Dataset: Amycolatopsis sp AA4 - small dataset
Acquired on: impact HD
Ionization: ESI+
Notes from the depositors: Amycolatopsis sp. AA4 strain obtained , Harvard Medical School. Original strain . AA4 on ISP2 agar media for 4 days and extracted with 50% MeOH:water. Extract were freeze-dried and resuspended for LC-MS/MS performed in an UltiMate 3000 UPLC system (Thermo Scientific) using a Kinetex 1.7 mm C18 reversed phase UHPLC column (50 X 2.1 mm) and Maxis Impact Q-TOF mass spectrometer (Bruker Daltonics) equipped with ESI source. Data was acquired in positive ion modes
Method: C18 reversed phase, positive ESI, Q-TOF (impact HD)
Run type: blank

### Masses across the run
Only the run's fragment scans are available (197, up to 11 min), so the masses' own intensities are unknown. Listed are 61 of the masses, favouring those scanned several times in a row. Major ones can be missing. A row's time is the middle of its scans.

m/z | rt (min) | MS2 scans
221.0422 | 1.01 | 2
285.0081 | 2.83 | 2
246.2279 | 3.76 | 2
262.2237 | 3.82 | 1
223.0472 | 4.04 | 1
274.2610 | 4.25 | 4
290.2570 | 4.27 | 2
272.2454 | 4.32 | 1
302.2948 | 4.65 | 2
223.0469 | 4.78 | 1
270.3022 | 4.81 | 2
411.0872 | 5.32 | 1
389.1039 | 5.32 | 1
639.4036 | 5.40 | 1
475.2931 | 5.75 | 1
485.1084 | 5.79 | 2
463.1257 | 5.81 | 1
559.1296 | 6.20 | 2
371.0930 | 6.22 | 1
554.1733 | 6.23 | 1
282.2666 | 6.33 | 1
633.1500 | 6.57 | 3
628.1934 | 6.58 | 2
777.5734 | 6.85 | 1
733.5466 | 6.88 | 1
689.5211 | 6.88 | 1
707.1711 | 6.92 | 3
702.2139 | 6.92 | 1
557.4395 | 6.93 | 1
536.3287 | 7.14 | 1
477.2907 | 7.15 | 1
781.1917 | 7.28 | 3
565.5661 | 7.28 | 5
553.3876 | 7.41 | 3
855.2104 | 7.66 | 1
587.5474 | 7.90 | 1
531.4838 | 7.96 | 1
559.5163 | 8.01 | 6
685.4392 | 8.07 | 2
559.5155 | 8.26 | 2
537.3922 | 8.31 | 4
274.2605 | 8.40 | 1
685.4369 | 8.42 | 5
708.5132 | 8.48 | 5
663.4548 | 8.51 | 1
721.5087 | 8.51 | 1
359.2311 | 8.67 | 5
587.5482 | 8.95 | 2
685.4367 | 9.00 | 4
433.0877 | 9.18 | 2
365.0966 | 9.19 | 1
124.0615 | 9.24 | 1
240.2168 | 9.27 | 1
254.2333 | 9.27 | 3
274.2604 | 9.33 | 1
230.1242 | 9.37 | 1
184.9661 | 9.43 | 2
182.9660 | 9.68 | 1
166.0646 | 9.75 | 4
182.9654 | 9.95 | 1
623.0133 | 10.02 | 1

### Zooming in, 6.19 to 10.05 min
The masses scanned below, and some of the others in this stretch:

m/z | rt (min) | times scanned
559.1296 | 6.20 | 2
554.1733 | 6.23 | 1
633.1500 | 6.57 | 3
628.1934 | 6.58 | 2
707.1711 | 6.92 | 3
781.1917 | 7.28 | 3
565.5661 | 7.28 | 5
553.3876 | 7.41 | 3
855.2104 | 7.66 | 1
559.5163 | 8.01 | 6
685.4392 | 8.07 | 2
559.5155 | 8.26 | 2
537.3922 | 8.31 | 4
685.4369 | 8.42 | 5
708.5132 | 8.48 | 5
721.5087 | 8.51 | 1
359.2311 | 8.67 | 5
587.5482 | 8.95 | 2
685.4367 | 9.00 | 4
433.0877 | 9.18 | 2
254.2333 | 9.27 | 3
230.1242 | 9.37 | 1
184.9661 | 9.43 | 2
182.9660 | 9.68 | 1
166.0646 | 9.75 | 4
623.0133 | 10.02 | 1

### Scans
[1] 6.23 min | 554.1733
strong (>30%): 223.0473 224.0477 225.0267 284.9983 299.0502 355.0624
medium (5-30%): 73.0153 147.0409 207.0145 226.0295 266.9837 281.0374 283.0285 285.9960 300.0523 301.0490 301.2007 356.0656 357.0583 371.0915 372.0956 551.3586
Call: Formula: undetermined. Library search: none.

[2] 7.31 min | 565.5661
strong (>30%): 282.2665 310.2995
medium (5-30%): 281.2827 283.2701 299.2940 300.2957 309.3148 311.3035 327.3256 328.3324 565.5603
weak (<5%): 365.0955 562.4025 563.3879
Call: Ranked ion formulas (unconfirmed): C36H73N2O2+ 0.35. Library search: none.

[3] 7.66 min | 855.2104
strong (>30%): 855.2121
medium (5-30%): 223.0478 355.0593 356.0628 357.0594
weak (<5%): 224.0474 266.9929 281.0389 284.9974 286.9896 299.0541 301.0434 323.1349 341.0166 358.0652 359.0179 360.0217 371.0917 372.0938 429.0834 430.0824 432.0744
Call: Best ion formula, uncertain: C42H40NaO18+. A better scan would help confirm this. Estimated probability 0.85.
Peak assignments: m/z 855.2121 C42H40NaO18+ precursor; m/z 371.0917 C23H15O5+; m/z 323.1349 C13H23O9+; m/z 224.0474 C14H8O3+•

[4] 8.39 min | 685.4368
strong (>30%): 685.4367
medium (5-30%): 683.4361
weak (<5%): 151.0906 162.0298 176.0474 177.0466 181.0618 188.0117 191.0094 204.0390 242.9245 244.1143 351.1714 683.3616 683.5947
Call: Best ion formula, uncertain: C42H63NaO4P+. Another ion of the same compound would help confirm this.

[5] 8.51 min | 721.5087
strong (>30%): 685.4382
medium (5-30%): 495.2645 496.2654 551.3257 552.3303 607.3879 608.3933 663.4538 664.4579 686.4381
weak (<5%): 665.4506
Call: Best ion formula, uncertain: C44H70N2O4P+. Another ion of the same compound would help confirm this. Some main peaks are unassigned, so the spectrum may be mixed.

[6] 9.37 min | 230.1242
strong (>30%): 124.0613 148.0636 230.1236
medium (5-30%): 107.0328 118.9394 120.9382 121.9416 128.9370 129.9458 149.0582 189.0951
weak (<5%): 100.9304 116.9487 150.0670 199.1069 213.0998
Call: Formula: undetermined. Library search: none.

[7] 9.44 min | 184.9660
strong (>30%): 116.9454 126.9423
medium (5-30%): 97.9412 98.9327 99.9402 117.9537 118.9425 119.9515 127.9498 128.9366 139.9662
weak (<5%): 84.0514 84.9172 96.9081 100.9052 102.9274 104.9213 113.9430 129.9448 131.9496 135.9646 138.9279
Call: Likely inorganic or metal-containing ion. Estimated probability 0.80.

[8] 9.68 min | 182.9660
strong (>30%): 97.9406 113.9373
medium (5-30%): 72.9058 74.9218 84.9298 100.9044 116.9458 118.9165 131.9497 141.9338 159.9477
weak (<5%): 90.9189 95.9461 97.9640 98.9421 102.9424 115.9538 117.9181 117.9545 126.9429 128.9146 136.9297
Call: Likely inorganic or metal-containing ion. Estimated probability 0.80.

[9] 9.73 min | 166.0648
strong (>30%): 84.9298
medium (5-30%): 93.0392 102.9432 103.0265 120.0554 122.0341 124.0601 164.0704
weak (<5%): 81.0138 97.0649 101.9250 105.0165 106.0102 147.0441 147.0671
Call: Formula: undetermined. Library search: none.

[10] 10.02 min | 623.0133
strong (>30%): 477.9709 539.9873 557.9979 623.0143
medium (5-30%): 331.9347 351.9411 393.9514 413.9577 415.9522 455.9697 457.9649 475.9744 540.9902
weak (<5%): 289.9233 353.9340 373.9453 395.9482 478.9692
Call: Likely inorganic or metal-containing ion. Estimated probability 0.80.

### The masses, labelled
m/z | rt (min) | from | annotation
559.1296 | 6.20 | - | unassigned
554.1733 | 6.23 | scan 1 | unassigned
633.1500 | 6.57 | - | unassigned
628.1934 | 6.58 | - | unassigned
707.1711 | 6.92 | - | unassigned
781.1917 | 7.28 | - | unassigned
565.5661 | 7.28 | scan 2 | unassigned
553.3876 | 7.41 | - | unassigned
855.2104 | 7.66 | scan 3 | tentatively C42H40NaO18+
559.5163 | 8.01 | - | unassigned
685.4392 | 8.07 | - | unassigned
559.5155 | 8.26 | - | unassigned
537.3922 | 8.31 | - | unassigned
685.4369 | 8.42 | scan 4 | tentatively C42H63NaO4P+
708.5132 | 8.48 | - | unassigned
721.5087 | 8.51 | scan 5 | tentatively C44H70N2O4P+ (the spectrum may be mixed)
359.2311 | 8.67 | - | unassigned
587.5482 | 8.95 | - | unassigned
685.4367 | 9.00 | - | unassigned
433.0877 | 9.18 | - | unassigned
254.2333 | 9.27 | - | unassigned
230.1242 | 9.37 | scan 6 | unassigned
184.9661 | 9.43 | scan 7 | probably an inorganic or metal-containing ion
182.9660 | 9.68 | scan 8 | probably an inorganic or metal-containing ion
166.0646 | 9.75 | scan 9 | unassigned
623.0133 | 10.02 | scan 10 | probably an inorganic or metal-containing ion